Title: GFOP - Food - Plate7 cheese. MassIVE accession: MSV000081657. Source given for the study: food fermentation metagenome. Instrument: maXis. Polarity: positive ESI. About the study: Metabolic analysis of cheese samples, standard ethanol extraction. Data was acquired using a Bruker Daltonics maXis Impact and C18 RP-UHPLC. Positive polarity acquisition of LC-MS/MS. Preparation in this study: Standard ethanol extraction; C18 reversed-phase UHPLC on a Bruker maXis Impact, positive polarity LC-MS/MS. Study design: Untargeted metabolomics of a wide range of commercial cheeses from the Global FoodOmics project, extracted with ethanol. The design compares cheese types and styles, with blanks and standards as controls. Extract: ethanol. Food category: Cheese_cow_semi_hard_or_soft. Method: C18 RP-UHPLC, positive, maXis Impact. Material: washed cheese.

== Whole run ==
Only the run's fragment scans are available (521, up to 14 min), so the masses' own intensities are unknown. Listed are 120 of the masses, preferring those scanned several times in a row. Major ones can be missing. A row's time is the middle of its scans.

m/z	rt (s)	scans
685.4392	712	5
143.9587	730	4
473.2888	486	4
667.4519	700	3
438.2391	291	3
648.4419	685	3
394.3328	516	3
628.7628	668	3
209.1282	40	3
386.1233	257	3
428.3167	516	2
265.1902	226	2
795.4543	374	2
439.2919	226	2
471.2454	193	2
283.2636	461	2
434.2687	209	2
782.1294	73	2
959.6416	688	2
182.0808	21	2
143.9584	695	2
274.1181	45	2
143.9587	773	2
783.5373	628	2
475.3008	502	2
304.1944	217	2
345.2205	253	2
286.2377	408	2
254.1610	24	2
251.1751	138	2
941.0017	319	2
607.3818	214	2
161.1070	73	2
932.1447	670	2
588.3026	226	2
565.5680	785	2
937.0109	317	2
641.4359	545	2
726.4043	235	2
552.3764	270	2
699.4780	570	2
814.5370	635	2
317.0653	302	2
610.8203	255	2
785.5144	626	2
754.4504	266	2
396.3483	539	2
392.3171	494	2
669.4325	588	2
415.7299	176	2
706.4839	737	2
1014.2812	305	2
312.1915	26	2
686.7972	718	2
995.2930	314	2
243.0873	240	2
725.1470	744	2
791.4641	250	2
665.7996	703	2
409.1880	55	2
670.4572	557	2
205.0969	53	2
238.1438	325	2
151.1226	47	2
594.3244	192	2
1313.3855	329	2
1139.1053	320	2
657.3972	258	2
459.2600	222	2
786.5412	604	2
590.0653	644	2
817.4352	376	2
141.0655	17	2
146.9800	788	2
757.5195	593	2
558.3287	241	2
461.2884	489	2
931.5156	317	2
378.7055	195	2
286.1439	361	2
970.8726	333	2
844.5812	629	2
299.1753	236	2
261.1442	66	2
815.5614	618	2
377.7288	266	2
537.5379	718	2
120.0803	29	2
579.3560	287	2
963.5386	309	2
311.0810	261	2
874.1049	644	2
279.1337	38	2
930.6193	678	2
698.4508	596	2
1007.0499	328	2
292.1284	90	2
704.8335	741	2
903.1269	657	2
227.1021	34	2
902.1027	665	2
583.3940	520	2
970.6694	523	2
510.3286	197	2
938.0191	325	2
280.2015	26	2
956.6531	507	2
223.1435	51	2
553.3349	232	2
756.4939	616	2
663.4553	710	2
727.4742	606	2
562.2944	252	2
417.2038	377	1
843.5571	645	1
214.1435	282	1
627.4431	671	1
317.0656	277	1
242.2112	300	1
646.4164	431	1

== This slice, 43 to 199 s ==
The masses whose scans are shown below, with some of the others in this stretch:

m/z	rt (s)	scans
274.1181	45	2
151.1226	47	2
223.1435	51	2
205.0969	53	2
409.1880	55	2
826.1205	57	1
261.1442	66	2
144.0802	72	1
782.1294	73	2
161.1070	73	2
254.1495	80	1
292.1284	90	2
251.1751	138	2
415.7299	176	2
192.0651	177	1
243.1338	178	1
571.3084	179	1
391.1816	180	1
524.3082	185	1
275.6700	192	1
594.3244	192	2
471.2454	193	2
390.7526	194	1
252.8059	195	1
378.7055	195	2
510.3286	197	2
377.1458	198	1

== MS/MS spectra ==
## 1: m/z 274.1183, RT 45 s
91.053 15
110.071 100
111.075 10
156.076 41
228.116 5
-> [M+H]+ of C14H15N3O3; best candidate, uncertain: O=C(Cc1ccccc1)NC(Cc1cnc[nH]1)C(=O)O. Class: Carboxylic acids and derivatives.
Fragment ions:
  91.053 C7H7+
  110.071 C5H8N3+
  156.076 C6H10N3O2+
Chance of each structure for C14H15N3O3 [M+H]+:
  O=C(Cc1ccccc1)NC(Cc1cnc[nH]1)C(=O)O: 0.62
  none of these: 0.38

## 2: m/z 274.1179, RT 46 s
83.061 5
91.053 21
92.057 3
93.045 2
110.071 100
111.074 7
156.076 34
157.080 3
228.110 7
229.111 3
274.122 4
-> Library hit: O=C(Cc1ccccc1)NC(Cc1cnc[nH]1)C(=O)O; C14H15N3O3; [M+H]+.
Fragment ions:
  83.061 C4H7N2+ (piece *Cc1cnc[nH]1)
  91.053 C7H7+ benzyl/tropylium
  93.045 C5H5N2+
  110.071 C5H8N3+ histidine immonium
  156.076 C6H10N3O2+ (piece *NC(Cc1cnc[nH]1)C(=O)O)

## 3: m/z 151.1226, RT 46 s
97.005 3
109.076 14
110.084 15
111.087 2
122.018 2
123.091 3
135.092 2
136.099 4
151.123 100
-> Composition C9H15N2+; not identified further.
Fragment ions:
  109.076 C6H9N2+
  123.091 C7H11N2+
  135.092 C8H11N2+
  136.099 C8H12N2+•
  151.123 C9H15N2+ (precursor)

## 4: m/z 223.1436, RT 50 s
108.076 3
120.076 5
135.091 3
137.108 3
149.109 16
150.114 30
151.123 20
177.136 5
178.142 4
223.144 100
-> Ion formula probably C12H19N2O2+. This spectrum alone may not be enough to confirm it.

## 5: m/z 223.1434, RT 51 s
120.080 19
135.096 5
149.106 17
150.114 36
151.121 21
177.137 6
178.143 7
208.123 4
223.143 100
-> Losses from the precursor: CH2O2 to 177.137. Fragments with one fitting formula: 120.080 C8H10N+. No confident formula. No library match.

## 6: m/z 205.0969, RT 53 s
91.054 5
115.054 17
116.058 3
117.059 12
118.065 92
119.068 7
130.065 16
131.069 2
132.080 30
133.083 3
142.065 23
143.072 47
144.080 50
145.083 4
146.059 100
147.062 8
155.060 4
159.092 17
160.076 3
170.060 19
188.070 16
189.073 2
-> Tryptophan, C11H12N2O2, [M+H]+, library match (level 2). SMILES NC(Cc1c[nH]c2ccccc12)C(=O)O. Compound class: Indoles and derivatives.
Fragment ions:
  91.054 C7H7+
  115.054 C9H7+
  118.065 C8H8N+ (piece *c1c[nH]c2ccccc12)
  130.065 C9H8N+ indolylmethyl (quinolinium)
  132.080 C9H10N+ (piece *Cc1c[nH]c2ccccc12)
  142.065 C10H8N+
  143.072 C10H9N+•
  144.080 C10H10N+
  146.059 C9H8NO+
  159.092 C10H11N2+ tryptophan immonium
  170.060 C11H8NO+
  188.070 C11H10NO2+

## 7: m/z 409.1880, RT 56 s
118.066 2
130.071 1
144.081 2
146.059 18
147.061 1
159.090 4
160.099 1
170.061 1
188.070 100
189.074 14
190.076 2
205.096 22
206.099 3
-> Composition C22H25N4O4+; not identified further. Class: Indoles and derivatives.
Fragment ions:
  146.059 C9H8NO+
  188.070 C11H10NO2+
  205.096 C11H13N2O2+

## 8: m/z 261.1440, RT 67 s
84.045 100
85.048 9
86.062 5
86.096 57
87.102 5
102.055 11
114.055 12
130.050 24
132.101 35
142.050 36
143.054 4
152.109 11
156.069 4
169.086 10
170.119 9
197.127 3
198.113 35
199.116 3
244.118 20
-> [M+H]+ of C11H20N2O5: gamma-Glutamylleucine, CC(C)CC(NC(=O)CCC(N)C(=O)O)C(=O)O, or an isomer much like it. Class: Carboxylic acids and derivatives.
Fragment ions:
  84.045 C4H6NO+
  86.096 C5H12N+
  102.055 C4H8NO2+
  114.055 C5H8NO2+
  130.050 C5H8NO3+
  132.101 C6H14NO2+
  142.050 C6H8NO3+
  169.086 C9H13O3+
  198.113 C10H16NO3+
  244.118 C11H18NO5+
Chance of each structure for C11H20N2O5 [M+H]+:
  gamma-Glutamylleucine, CC(C)CC(NC(=O)CCC(N)C(=O)O)C(=O)O: 0.48
  gamma-Glu-Ile, CCC(C)C(NC(=O)CCC(N)C(=O)O)C(=O)O: 0.05
  CC(C)CC(NC(CCC(N)=O)C(=O)O)C(=O)O: 0.04
  Glu-Leu, CC(C)CC(NC(=O)C(N)CCC(=O)O)C(=O)O: 0.03
  none of these: 0.40

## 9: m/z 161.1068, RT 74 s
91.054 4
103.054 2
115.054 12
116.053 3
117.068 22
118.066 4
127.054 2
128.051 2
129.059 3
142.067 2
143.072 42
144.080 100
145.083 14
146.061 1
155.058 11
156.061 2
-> [M+H]+ of C10H12N2, probably Tryptamine, NCCc1c[nH]c2ccccc12. Class: Indoles and derivatives.
Fragment ions:
  115.054 C9H7+
  143.072 C10H9N+•
  144.080 C10H10N+
Chance of each structure for C10H12N2 [M+H]+:
  Tryptamine, NCCc1c[nH]c2ccccc12: 0.83
  none of these: 0.17

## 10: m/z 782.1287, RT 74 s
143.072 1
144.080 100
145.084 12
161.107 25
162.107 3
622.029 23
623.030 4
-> Fragments with one fitting formula: 161.107 C10H13N2+, 144.080 C10H10N+. No confident formula. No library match.

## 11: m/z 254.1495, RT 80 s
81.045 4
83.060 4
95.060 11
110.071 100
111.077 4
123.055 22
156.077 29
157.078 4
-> [M+H]+ of C12H19N3O3; probably 2-(hexanoylamino)-3-(1H-imidazol-5-yl)propanoic acid, CCCCCC(=O)NC(Cc1cnc[nH]1)C(=O)O or a near isomer. Class: Carboxylic acids and derivatives.
Fragment ions:
  81.045 C4H5N2+
  83.060 C4H7N2+
  95.060 C5H7N2+
  110.071 C5H8N3+
  123.055 C6H7N2O+
  156.077 C6H10N3O2+
Chance of each structure for C12H19N3O3 [M+H]+:
  2-(hexanoylamino)-3-(1H-imidazol-5-yl)propanoic acid, CCCCCC(=O)NC(Cc1cnc[nH]1)C(=O)O: 0.36
  His-C6:0, CCCCCC(=O)NC(Cc1ncc[nH]1)C(=O)O: 0.04
  none of these: 0.60

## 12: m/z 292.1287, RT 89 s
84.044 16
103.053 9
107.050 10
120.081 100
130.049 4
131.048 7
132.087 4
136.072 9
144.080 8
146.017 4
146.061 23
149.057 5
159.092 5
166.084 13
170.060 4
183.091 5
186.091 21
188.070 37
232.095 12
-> Composition C14H18N3O4+; not identified further. Class: Carboxylic acids and derivatives. A better scan would help confirm this.
Fragment ions:
  84.044 C4H6NO+
  103.053 C8H7+
  107.050 C7H7O+
  120.081 C8H10N+
  130.049 C5H8NO3+
  131.048 C9H7O+
  136.072 C3H10N3O3+
  144.080 C10H10N+
  159.092 C10H11N2+
  183.091 C12H11N2+
  186.091 C12H12NO+
  188.070 C11H10NO2+
  232.095 C13H14NO3+

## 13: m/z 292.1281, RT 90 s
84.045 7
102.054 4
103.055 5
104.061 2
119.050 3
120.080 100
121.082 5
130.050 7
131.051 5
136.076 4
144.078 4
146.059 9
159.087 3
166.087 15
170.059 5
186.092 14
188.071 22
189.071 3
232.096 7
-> Composition C14H18N3O4+; not identified further. Class: Carboxylic acids and derivatives. A better scan would help confirm this.
Fragment ions:
  84.045 C4H6NO+
  120.080 C8H10N+
  130.050 C5H8NO3+
  146.059 C9H8NO+
  166.087 C9H12NO2+
  170.059 C11H8NO+
  186.092 C12H12NO+
  188.071 C11H10NO2+
  232.096 C13H14NO3+

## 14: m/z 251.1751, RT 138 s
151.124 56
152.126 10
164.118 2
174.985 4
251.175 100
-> Composition C14H23N2O2+; not identified further.
Fragment ions:
  151.124 C9H15N2+
  251.175 C14H23N2O2+ (precursor)

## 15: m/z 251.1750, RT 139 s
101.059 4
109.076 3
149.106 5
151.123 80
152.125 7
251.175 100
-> Ion formula probably C14H23N2O2+. A better scan would help confirm this.
Fragment ions:
  101.059 C5H9O2+
  149.106 C9H13N2+
  151.123 C9H15N2+
  251.175 C14H23N2O2+ (precursor)

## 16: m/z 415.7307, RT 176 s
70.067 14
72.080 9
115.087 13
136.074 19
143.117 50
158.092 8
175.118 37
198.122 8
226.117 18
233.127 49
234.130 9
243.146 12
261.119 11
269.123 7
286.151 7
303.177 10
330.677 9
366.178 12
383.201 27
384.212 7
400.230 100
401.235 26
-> Fragments with one fitting formula: 115.087 C5H11N2O+, 72.080 C4H10N+. No confident formula. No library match.

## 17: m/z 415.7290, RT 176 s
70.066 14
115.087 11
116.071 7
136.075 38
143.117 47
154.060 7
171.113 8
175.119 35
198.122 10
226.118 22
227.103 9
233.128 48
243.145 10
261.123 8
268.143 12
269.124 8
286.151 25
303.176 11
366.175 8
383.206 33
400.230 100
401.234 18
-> Fragments with one fitting formula: 116.071 C5H10NO2+, 115.087 C5H11N2O+, 70.066 C4H8N+. No confident formula. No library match.

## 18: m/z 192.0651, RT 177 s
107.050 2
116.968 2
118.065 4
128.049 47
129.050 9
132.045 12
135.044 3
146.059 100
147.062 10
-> [M+H]+ of C10H9NO3, probably (2-oxo-2,3-dihydro-1H-indol-3-yl)acetic acid, O=C(O)CC1C(O)=Nc2ccccc21. Class: Indoles and derivatives.
Fragment ions:
  128.049 C9H6N+
  132.045 C8H6NO+ (piece *C1C(O)=Nc2ccccc21)
  146.059 C9H8NO+
Chance of each structure for C10H9NO3 [M+H]+:
  (2-oxo-2,3-dihydro-1H-indol-3-yl)acetic acid, O=C(O)CC1C(O)=Nc2ccccc21: 0.88
  none of these: 0.12

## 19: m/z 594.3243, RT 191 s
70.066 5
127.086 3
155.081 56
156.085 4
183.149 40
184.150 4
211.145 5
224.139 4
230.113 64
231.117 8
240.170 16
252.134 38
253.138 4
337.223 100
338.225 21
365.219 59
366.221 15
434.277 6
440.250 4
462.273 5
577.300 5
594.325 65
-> [M+H]+ of C27H43N7O8; a weak lead is CCC(C)C(NC(=O)C1CCCN1C(=O)CNC(=O)C1CCCN1)C(=O)N1CCCC1C(=O)NC(CC(N)=O)C(=O)O or something close to it.
Fragment ions:
  70.066 C4H8N+
  155.081 C7H11N2O2+
  183.149 C10H19N2O+
  211.145 C11H19N2O2+
  240.170 C12H22N3O2+
  252.134 C12H18N3O3+
  440.250 C20H34N5O6+
  577.300 C27H41N6O8+
  594.325 C27H44N7O8+ (precursor)

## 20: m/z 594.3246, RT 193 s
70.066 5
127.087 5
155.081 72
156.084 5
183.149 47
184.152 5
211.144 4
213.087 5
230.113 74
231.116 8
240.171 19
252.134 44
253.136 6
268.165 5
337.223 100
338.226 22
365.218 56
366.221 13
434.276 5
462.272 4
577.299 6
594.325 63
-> [M+H]+ of C27H43N7O8; a weak lead is CCC(C)C(NC(=O)C1CCCN1C(=O)CNC(=O)C1CCCN1)C(=O)N1CCCC1C(=O)NC(CC(N)=O)C(=O)O or something close to it.
Fragment ions:
  70.066 C4H8N+
  127.087 C6H11N2O+
  155.081 C7H11N2O2+
  183.149 C10H19N2O+
  211.144 C11H19N2O2+
  240.171 C12H22N3O2+
  252.134 C12H18N3O3+
  268.165 C13H22N3O3+
  462.272 C23H36N5O5+
  577.299 C27H41N6O8+
  594.325 C27H44N7O8+ (precursor)

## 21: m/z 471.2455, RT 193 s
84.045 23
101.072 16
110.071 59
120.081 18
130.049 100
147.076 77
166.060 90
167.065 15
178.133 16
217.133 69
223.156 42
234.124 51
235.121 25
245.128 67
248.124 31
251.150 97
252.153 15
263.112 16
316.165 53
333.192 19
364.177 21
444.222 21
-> Ion formula probably C21H35N4O8+. This ion alone may not settle the call.
Fragment ions:
  84.045 C4H6NO+
  110.071 C5H8N3+
  120.081 C8H10N+
  130.049 C5H8NO3+
  147.076 C5H11N2O3+
  166.060 C7H8N3O2+
  178.133 C10H16N3+
  217.133 C13H17N2O+
  234.124 C12H16N3O2+
  235.121 C13H17NO3+•
  245.128 C14H17N2O2+
  248.124 C9H18N3O5+
  316.165 C19H24O4+•
  364.177 C19H26NO6+
  444.222 C19H32N4O8+•

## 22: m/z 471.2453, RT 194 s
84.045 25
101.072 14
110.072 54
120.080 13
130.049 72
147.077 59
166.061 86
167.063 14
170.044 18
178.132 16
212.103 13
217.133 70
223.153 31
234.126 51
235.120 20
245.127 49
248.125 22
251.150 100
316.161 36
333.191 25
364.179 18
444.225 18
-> Fragments with one fitting formula: 130.049 C5H8NO3+, 120.080 C8H10N+, 84.045 C4H6NO+. Tentative formulas, best first: C24H36N2NaO6+ 0.08. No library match.

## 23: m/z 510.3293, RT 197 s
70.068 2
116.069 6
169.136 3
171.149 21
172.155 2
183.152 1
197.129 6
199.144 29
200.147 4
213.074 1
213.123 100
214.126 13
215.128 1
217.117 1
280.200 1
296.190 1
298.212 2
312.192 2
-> [M+H]+ of C25H43N5O6; probably CC(C)C(N)C(=O)NC(C(=O)NC(C(=O)N1CCCC1C(=O)N1CCCC1C(=O)O)C(C)C)C(C)C or a near isomer. Class: Polypeptides.
Fragment ions:
  171.149 C9H19N2O+
  197.129 C10H17N2O2+
  199.144 C10H19N2O2+
  213.123 C10H17N2O3+

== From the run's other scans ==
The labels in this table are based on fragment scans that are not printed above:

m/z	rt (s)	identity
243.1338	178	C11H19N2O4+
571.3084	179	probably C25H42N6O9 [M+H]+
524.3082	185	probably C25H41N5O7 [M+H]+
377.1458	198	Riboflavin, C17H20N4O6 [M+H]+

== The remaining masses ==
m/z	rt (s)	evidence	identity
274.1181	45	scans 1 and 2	putatively O=C(Cc1ccccc1)NC(Cc1cnc[nH]1)C(=O)O, C14H15N3O3 [M+H]+
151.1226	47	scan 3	C9H15N2+
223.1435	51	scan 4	tentatively C12H19N2O2+
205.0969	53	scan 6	putatively Tryptophan, C11H12N2O2 [M+H]+
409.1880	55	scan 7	C22H25N4O4+
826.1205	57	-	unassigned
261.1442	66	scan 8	gamma-Glutamylleucine or an isomer, C11H20N2O5 [M+H]+
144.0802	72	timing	probably [M+H-NH3]+ of the molecule that gives 161.1070 (likely Tryptamine)
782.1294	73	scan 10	unassigned
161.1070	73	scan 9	likely Tryptamine, C10H12N2 [M+H]+
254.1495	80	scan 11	likely 2-(hexanoylamino)-3-(1H-imidazol-5-yl)propanoic acid or an isomer, C12H19N3O3 [M+H]+
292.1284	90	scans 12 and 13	probably C14H18N3O4+
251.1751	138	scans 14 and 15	C14H23N2O2+
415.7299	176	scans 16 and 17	unassigned
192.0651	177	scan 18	likely (2-oxo-2,3-dihydro-1H-indol-3-yl)acetic acid, C10H9NO3 [M+H]+
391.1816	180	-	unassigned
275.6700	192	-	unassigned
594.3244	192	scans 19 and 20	tentatively CCC(C)C(NC(=O)C1CCCN1C(=O)CNC(=O)C1CCCN1)C(=O)N1CCCC1C(=O)NC(CC(N)=O)C(=O)O or an isomer, C27H43N7O8 [M+H]+
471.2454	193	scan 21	tentatively C21H35N4O8+
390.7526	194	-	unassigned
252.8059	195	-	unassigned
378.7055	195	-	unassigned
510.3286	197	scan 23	likely CC(C)C(N)C(=O)NC(C(=O)NC(C(=O)N1CCCC1C(=O)N1CCCC1C(=O)O)C(C)C)C(C)C or an isomer, C25H43N5O6 [M+H]+

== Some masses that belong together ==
- At 73 s, 2 masses probably come from one molecule, likely Tryptamine (C10H12N2): 161.1070 [M+H]+ and 144.0802 [M+H-NH3]+.